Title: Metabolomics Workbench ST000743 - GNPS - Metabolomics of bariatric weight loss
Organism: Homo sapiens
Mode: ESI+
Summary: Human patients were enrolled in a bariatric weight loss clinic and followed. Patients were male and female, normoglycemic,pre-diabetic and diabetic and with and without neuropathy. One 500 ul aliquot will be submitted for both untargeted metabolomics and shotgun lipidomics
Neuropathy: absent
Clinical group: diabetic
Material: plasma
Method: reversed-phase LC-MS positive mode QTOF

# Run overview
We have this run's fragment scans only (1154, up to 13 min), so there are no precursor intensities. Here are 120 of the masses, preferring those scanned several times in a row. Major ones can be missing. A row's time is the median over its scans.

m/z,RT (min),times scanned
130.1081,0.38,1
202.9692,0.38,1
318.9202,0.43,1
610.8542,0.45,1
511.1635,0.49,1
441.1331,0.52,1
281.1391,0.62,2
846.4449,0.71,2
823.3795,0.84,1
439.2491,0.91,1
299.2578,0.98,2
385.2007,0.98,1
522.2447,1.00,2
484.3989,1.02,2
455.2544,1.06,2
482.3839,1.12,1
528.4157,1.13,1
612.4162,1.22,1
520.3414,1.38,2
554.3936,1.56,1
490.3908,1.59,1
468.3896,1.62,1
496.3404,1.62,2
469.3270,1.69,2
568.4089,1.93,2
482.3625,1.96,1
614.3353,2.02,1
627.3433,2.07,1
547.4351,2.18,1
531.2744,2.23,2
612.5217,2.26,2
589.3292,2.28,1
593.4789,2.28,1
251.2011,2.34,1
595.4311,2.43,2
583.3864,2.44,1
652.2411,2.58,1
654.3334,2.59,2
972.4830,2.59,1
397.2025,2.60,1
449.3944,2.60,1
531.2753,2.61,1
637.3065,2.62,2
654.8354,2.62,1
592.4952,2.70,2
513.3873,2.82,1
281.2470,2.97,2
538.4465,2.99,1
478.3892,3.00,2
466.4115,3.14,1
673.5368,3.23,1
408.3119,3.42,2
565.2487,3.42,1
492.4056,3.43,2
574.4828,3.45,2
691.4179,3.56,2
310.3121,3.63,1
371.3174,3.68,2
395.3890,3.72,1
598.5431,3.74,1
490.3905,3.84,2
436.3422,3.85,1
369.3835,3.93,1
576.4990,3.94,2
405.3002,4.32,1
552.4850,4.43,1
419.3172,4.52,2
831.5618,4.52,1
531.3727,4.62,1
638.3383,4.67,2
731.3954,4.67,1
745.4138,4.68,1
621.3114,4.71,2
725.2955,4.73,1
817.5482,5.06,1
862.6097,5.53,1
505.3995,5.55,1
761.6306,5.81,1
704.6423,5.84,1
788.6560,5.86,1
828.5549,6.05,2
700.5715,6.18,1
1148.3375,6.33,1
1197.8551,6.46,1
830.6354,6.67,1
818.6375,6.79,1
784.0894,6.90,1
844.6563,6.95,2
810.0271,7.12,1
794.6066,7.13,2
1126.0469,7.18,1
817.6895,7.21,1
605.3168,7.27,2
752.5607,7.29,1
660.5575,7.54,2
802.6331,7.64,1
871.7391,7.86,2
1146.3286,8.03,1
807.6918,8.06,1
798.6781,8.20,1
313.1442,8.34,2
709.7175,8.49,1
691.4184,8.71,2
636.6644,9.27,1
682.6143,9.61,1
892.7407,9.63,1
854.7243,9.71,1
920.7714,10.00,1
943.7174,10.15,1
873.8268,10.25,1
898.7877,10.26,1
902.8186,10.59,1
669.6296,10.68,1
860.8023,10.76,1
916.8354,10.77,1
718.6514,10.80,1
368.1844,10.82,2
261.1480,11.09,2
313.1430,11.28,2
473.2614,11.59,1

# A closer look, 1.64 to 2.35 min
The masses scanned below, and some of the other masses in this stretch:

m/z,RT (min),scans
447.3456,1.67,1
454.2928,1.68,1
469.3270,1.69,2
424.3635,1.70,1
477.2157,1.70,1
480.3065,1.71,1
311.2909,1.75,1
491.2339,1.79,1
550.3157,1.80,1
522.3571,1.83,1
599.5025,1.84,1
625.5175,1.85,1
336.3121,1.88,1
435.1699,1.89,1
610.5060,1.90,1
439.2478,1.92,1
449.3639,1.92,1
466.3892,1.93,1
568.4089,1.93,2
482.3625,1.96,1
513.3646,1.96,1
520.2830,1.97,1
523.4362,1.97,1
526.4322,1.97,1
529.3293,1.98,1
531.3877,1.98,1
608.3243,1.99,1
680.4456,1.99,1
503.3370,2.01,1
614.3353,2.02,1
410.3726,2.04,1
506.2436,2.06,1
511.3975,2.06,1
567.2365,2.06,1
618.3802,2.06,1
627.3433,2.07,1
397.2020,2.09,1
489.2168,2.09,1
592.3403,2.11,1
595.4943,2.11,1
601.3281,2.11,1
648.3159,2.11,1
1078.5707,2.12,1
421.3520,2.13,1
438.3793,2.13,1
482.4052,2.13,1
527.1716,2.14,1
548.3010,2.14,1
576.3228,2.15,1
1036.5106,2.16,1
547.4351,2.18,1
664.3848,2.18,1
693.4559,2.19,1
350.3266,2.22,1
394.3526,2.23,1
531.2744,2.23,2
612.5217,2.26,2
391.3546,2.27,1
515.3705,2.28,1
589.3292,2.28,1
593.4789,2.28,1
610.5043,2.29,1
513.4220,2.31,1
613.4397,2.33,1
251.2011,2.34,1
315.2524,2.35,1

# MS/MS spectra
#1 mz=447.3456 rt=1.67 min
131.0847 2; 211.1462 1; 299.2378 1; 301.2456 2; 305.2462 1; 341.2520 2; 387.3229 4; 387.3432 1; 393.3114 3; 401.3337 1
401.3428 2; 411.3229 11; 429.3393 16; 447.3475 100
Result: Tentative composition C28H47O4+.
Peak assignments:
  447.3475 C28H47O4+ precursor
  429.3393 C28H45O3+ (H2O lost)
  411.3229 C28H43O2+ (2 H2O lost)
  401.3428 C27H45O2+ (CH2O2 lost)
  305.2462 C20H33O2+ (C8H14O2 lost)
  299.2378 C21H31O+ (C7H16O3 lost)
  131.0847 C10H11+
Possible structures for C28H46O4 [M+H]+ (probability):
  0.10 Ganocalidophin C, CC(CCC(C)C(C)(C)O)C1CCC2(O)C3=CC(=O)C4CC(O)CCC4(C)C3CCC12C
  0.08 CC(C)C(C)CCC(C)C1CCC2(O)C3=CC(=O)C4CC(O)C(O)CC4(C)C3CCC12C
  0.03 CC(C)CC1C(=O)C2C3CCC(C(C)CCC(=O)O)C3(C)CCC2C2(C)CCC(O)CC12
  0.79 none of these

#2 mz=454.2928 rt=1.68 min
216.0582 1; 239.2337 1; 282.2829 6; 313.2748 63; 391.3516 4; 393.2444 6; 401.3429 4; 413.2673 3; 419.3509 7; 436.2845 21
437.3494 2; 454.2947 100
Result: Level 3: LPE 16:0 | C21H44NO7P | [M+H]+.
Peak assignments:
  454.2947 C21H45NO7P+ precursor
  436.2845 C21H43NO6P+ (H2O lost)
  413.2673 C19H42O7P+ (C2H3N lost)
  313.2748 C19H37O3+ (C2H8NO4P lost)

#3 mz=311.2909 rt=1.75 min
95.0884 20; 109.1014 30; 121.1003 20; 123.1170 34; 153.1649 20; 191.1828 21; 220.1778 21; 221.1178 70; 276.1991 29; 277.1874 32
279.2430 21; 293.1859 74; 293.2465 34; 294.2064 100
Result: By mass alone: 109.1014 C8H13+. No confident formula. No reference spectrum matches.

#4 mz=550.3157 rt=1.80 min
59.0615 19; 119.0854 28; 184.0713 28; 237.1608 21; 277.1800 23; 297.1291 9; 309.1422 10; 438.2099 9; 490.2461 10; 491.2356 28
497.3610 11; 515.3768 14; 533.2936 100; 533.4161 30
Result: By mass alone: 119.0854 C9H11+, 59.0615 C2H7N2+. No confident formula. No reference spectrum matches.

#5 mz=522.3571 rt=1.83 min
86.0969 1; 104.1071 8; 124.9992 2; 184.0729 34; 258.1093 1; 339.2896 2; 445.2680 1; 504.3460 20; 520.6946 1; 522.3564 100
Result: Level 3: LPC 18:1 | C26H52NO7P | [M+H]+. Double-bond position and branching are not determined.
Peak assignments:
  522.3564 C26H53NO7P+ precursor
  504.3460 C26H51NO6P+ (H2O lost)
  339.2896 C21H39O3+ (C5H14NO4P lost)
  184.0729 C5H15NO4P+
  124.9992 C2H6O4P+
  104.1071 C5H14NO+

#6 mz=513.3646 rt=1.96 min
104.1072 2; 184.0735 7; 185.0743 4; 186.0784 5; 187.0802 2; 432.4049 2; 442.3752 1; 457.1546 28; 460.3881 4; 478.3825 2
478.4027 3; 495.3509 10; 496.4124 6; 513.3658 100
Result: Losses from the precursor: H2O to 495.3509. By mass alone: 104.1072 C5H14NO+. No confident formula. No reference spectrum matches.

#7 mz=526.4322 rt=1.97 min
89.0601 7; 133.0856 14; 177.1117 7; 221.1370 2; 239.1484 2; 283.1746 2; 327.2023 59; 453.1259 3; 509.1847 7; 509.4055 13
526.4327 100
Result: C27H60NO8+; most likely C27H56O8 as [M+NH4]+. No structure assigned. Class: Organooxygen compounds.
Peak assignments:
  526.4327 C27H60NO8+ precursor
  509.4055 C27H57O8+ (NH3 lost)
  327.2023 C14H31O8+ (C13H29N lost)
  283.1746 C12H27O7+

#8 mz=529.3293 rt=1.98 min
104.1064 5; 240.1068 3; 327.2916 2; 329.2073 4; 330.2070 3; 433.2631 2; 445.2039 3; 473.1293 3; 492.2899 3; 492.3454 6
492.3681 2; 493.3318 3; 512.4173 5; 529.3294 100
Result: By mass alone: 104.1064 C5H14NO+. No confident formula. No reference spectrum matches.

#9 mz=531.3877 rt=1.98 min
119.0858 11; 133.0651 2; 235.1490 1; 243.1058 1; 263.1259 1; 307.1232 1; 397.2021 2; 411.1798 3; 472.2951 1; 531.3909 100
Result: Comes out with scan 7, and the two masses fit one molecule, C27H56O8, as [M+NH4]+ there and [M+Na]+ here. The ion is then C27H56NaO8+.
Peak assignments:
  531.3909 C27H56NaO8+ precursor
  243.1058 C8H19O8+
  133.0651 C9H9O+
  119.0858 C9H11+

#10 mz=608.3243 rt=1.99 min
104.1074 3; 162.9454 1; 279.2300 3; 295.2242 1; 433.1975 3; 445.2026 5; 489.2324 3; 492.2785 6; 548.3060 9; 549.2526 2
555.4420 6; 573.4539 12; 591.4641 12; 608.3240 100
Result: Losses from the precursor: C3H9N to 549.2526. By mass alone: 104.1074 C5H14NO+. No confident formula. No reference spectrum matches.

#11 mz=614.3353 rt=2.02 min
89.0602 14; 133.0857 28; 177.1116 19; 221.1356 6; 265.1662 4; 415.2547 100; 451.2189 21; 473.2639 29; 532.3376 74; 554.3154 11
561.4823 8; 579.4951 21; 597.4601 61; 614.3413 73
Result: Losses from the precursor: C2H4O2 to 554.3154. By mass alone: 89.0602 C4H9O2+. No confident formula. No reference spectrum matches.

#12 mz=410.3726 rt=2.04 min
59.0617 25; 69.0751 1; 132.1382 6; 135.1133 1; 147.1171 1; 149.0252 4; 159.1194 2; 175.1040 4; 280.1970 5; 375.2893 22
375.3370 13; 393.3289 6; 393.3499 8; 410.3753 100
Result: Losses from the precursor: H2O + NH3 to 375.3370. By mass alone: 132.1382 C7H18NO+. No confident formula. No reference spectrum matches.

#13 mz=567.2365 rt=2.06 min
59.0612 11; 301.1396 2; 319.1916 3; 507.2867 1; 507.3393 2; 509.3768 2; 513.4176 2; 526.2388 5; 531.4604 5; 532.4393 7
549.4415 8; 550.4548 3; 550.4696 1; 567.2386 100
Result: By mass alone: 59.0612 C2H7N2+. No confident formula. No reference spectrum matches.

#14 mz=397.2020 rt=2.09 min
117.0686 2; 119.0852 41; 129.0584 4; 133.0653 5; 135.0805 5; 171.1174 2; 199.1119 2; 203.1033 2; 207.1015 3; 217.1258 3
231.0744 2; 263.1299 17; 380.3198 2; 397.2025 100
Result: Tentative composition C24H29O5+. The call may need more than this one scan.
Peak assignments:
  397.2025 C24H29O5+ precursor
  207.1015 C12H15O3+ (C12H14O2 lost)
  199.1119 C14H15O+ (C10H14O4 lost)
  135.0805 C9H11O+
  133.0653 C9H9O+
  119.0852 C9H11+

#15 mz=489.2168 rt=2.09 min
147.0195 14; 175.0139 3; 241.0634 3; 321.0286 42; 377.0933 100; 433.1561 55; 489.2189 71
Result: Tentative composition C23H39O7P2+. This ion alone may not settle the call.
Peak assignments:
  489.2189 C23H39O7P2+ precursor
  433.1561 C19H31O7P2+ (C4H8 lost)
  377.0933 C15H23O7P2+ (C8H16 lost)
  321.0286 C11H15O7P2+ (C12H24 lost)
  147.0195 C5H8O3P+

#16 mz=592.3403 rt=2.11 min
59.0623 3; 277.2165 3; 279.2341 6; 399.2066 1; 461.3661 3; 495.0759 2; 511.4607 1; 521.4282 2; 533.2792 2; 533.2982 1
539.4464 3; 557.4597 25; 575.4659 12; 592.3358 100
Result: Tentative composition C30H52NNaO7P+. The call may need more than this one scan.

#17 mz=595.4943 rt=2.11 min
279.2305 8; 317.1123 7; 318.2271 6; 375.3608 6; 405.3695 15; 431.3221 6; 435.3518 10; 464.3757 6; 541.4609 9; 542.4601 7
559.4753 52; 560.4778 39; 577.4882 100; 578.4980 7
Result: Tentative composition C36H67O6+. This ion alone may not settle the call.

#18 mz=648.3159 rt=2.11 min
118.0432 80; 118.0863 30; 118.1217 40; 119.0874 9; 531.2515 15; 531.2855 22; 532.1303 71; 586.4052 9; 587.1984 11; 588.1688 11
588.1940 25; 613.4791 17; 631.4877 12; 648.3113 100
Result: By mass alone: 118.1217 C6H16NO+, 118.0863 C5H12NO2+. No confident formula. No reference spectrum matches.

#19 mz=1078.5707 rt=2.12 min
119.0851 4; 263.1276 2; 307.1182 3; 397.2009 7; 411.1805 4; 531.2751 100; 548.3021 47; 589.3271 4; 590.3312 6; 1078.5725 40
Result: Tentative composition C66H80NO12+. This ion alone may not settle the call. Some main peaks are unassigned, so the spectrum may be mixed.

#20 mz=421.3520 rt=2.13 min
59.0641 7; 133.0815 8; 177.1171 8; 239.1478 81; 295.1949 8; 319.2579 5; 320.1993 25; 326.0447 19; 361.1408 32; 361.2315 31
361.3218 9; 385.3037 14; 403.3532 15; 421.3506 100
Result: Ion formula C23H49O6+; adduct and structure open. This ion alone may not settle the call.

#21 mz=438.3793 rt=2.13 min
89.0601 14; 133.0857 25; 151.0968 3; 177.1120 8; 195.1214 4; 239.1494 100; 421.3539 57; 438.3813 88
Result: C23H52NO6+; most likely C23H48O6 as [M+NH4]+. No structure assigned. Class: Organooxygen compounds.
Peak assignments:
  438.3813 C23H52NO6+ precursor
  421.3539 C23H49O6+ (NH3 lost)
  239.1494 C10H23O6+ (C13H29N lost)
Possible structures for C23H48O6 [M+NH4]+ (probability):
  0.20 2-[2-[2-[2-(2-tridecoxyethoxy)ethoxy]ethoxy]ethoxy]ethanol, CCCCCCCCCCCCCOCCOCCOCCOCCOCCO
  0.08 CCCCCCCCCCCC(C)OCCOCCOCCOCCOCCO (in silico)
  0.03 CC(C)CC(C)CCCC(C)CCOCCOCCOCCOCCOCCO
  0.69 none of these

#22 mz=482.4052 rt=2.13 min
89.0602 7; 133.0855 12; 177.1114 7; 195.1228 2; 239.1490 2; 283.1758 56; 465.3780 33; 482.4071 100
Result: C25H56NO7+; most likely C25H52O7 as [M+NH4]+. No structure assigned. Class: Organooxygen compounds.
Peak assignments:
  482.4071 C25H56NO7+ precursor
  465.3780 C25H53O7+ (NH3 lost)
  283.1758 C12H27O7+ (C13H29N lost)
Possible structures for C25H52O7 [M+NH4]+ (probability):
  0.22 CCCCCCCCCCCCCOCCOCCOCCOCCOCCOCCO
  0.10 CCCCCCCCCCCC(C)OCCOCCOCCOCCOCCOCCO (in silico)
  0.68 none of these

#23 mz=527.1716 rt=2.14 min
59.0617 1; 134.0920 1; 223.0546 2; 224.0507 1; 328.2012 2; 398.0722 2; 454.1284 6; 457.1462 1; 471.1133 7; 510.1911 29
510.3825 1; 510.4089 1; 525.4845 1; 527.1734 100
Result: Tentative composition C23H38KO7P2+. This ion alone may not settle the call.

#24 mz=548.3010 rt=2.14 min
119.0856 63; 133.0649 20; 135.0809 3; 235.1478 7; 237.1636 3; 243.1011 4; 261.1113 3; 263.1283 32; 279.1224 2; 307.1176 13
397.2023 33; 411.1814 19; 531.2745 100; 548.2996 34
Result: C33H42NO6+; most likely C33H38O6 as [M+NH4]+. No structure assigned.
Peak assignments:
  548.2996 C33H42NO6+ precursor
  531.2745 C33H39O6+ (NH3 lost)
  411.1814 C24H27O6+ (C9H15N lost)
  397.2023 C24H29O5+ (C9H13NO lost)
  307.1176 C16H19O6+
  263.1283 C15H19O4+
  243.1011 C15H15O3+
  235.1478 C18H19+
  133.0649 C9H9O+
  119.0856 C9H11+

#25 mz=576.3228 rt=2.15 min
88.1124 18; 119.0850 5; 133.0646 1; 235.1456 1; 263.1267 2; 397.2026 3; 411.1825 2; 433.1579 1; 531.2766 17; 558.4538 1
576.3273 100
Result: By mass alone: 119.0850 C9H11+, 88.1124 C5H14N+. No confident formula. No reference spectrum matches.

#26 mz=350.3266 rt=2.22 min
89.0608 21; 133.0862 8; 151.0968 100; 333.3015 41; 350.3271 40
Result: [M+NH4]+ of C19H40O4; a weak lead is 2-[2-(2-tridecoxyethoxy)ethoxy]ethanol, CCCCCCCCCCCCCOCCOCCOCCO or something close to it. Class: Organooxygen compounds.
Peak assignments:
  350.3271 C19H44NO4+ precursor
  333.3015 C19H41O4+ (NH3 lost)
  151.0968 C6H15O4+ (C13H29N lost)

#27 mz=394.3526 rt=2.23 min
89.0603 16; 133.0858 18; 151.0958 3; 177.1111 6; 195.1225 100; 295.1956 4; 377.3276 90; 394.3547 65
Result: C21H48NO5+; most likely C21H44O5 as [M+NH4]+. No structure assigned. Class: Organooxygen compounds.
Peak assignments:
  394.3547 C21H48NO5+ precursor
  377.3276 C21H45O5+ (NH3 lost)
  195.1225 C8H19O5+ (C13H29N lost)
Possible structures for C21H44O5 [M+NH4]+ (probability):
  0.26 2-[2-[2-(2-tridecoxyethoxy)ethoxy]ethoxy]ethanol, CCCCCCCCCCCCCOCCOCCOCCOCCO
  0.03 2-[2-[2-[2-(11-methyldodecoxy)ethoxy]ethoxy]ethoxy]ethanol, CC(C)CCCCCCCCCCOCCOCCOCCOCCO
  0.71 none of these

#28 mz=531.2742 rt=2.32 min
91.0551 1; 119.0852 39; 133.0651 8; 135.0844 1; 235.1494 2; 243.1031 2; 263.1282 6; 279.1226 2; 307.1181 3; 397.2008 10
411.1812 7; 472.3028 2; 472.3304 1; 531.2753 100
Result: Tentative composition C33H39O6+. This ion alone may not settle the call.
Peak assignments:
  531.2753 C33H39O6+ precursor
  411.1812 C24H27O6+ (C9H12 lost)
  397.2008 C24H29O5+ (C9H10O lost)
  307.1181 C16H19O6+
  279.1226 C15H19O5+
  263.1282 C15H19O4+
  235.1494 C18H19+
  133.0651 C9H9O+
  119.0852 C9H11+

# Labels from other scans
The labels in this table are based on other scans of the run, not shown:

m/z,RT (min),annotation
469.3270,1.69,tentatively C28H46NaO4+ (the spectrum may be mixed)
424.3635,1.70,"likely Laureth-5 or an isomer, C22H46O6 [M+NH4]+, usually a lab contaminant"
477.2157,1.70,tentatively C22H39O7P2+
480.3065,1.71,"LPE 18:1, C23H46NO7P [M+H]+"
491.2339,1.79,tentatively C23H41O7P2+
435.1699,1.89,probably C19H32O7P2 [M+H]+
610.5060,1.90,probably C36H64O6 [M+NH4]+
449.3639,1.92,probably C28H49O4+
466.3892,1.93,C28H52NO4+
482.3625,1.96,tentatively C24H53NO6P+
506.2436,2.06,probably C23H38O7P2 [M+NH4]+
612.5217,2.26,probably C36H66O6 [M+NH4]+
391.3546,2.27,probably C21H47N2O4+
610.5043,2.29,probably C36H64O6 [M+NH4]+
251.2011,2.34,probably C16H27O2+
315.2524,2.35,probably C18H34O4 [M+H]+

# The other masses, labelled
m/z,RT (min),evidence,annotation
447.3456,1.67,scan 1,tentatively C28H47O4+
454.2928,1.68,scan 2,"LPE 16:0, C21H44NO7P [M+H]+"
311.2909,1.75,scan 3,unknown
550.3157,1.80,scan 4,unknown
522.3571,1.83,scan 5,"LPC 18:1, C26H52NO7P [M+H]+"
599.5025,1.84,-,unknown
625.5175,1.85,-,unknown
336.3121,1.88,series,"likely an ethoxylated polymer, in a series 44.026 Da apart in neutral mass"
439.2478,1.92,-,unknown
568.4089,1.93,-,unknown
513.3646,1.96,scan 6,unknown
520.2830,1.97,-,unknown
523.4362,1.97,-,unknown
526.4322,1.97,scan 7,"probably C27H56O8 [M+NH4]+, in a PEG-type series, so probably a contaminant"
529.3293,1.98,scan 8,unknown
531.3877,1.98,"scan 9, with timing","probably [M+Na]+ of the molecule that gives 526.4322 (C27H56O8), in a PEG-type series, so probably a contaminant"
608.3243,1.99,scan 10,unknown
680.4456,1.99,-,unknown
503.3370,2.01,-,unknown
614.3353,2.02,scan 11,unknown
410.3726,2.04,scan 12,unknown
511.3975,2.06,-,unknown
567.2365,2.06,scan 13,unknown
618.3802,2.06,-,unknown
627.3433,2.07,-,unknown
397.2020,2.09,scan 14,tentatively C24H29O5+
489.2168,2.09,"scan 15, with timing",probably [M+H]+ of the molecule that gives 506.2436 (C23H38O7P2)
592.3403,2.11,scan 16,tentatively C30H52NNaO7P+
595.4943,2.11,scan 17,tentatively C36H67O6+
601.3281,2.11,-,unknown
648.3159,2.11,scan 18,unknown
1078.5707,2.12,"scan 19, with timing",probably [2M+NH4]+ of the molecule that gives 548.3010 (C33H38O6)
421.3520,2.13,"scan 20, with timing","probably [M+H]+ of the molecule that gives 438.3793 (C23H48O6), in a PEG-type series, so probably a contaminant"
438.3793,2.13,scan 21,"probably C23H48O6 [M+NH4]+, in a PEG-type series, so probably a contaminant"
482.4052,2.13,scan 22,"probably C25H52O7 [M+NH4]+, in a PEG-type series, so probably a contaminant"
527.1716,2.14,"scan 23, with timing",probably [M+K]+ of the molecule that gives 506.2436 (C23H38O7P2)
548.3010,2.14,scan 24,probably C33H38O6 [M+NH4]+
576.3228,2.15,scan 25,unknown
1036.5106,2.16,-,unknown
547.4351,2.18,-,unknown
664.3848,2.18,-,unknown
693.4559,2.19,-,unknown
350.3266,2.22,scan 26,"tentatively 2-[2-(2-tridecoxyethoxy)ethoxy]ethanol or an isomer, C19H40O4 [M+NH4]+, usually a lab contaminant"
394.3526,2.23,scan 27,"probably C21H44O5 [M+NH4]+, in a PEG-type series, so probably a contaminant"
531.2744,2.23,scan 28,tentatively C33H39O6+
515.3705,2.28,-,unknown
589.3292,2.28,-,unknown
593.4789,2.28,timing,probably [M+H]+ of the molecule that gives 610.5043 (C36H64O6)
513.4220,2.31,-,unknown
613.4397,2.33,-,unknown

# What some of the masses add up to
- At 1.97 min, 2 masses probably come from one molecule, C27H56O8, in a PEG-type series, so probably a contaminant: 526.4322 [M+NH4]+ and 531.3877 [M+Na]+.
- At 2.06 min, 3 masses probably come from one molecule, C23H38O7P2: 506.2436 [M+NH4]+, 489.2168 [M+H]+ and 527.1716 [M+K]+.
- At 2.13 min, 2 masses probably come from one molecule, C23H48O6, in a PEG-type series, so probably a contaminant: 438.3793 [M+NH4]+ and 421.3520 [M+H]+.
- At 2.14 min, 2 masses probably come from one molecule, C33H38O6: 548.3010 [M+NH4]+ and 1078.5707 [2M+NH4]+.
- At 2.29 min, 2 masses probably come from one molecule, C36H64O6: 610.5043 [M+NH4]+ and 593.4789 [M+H]+.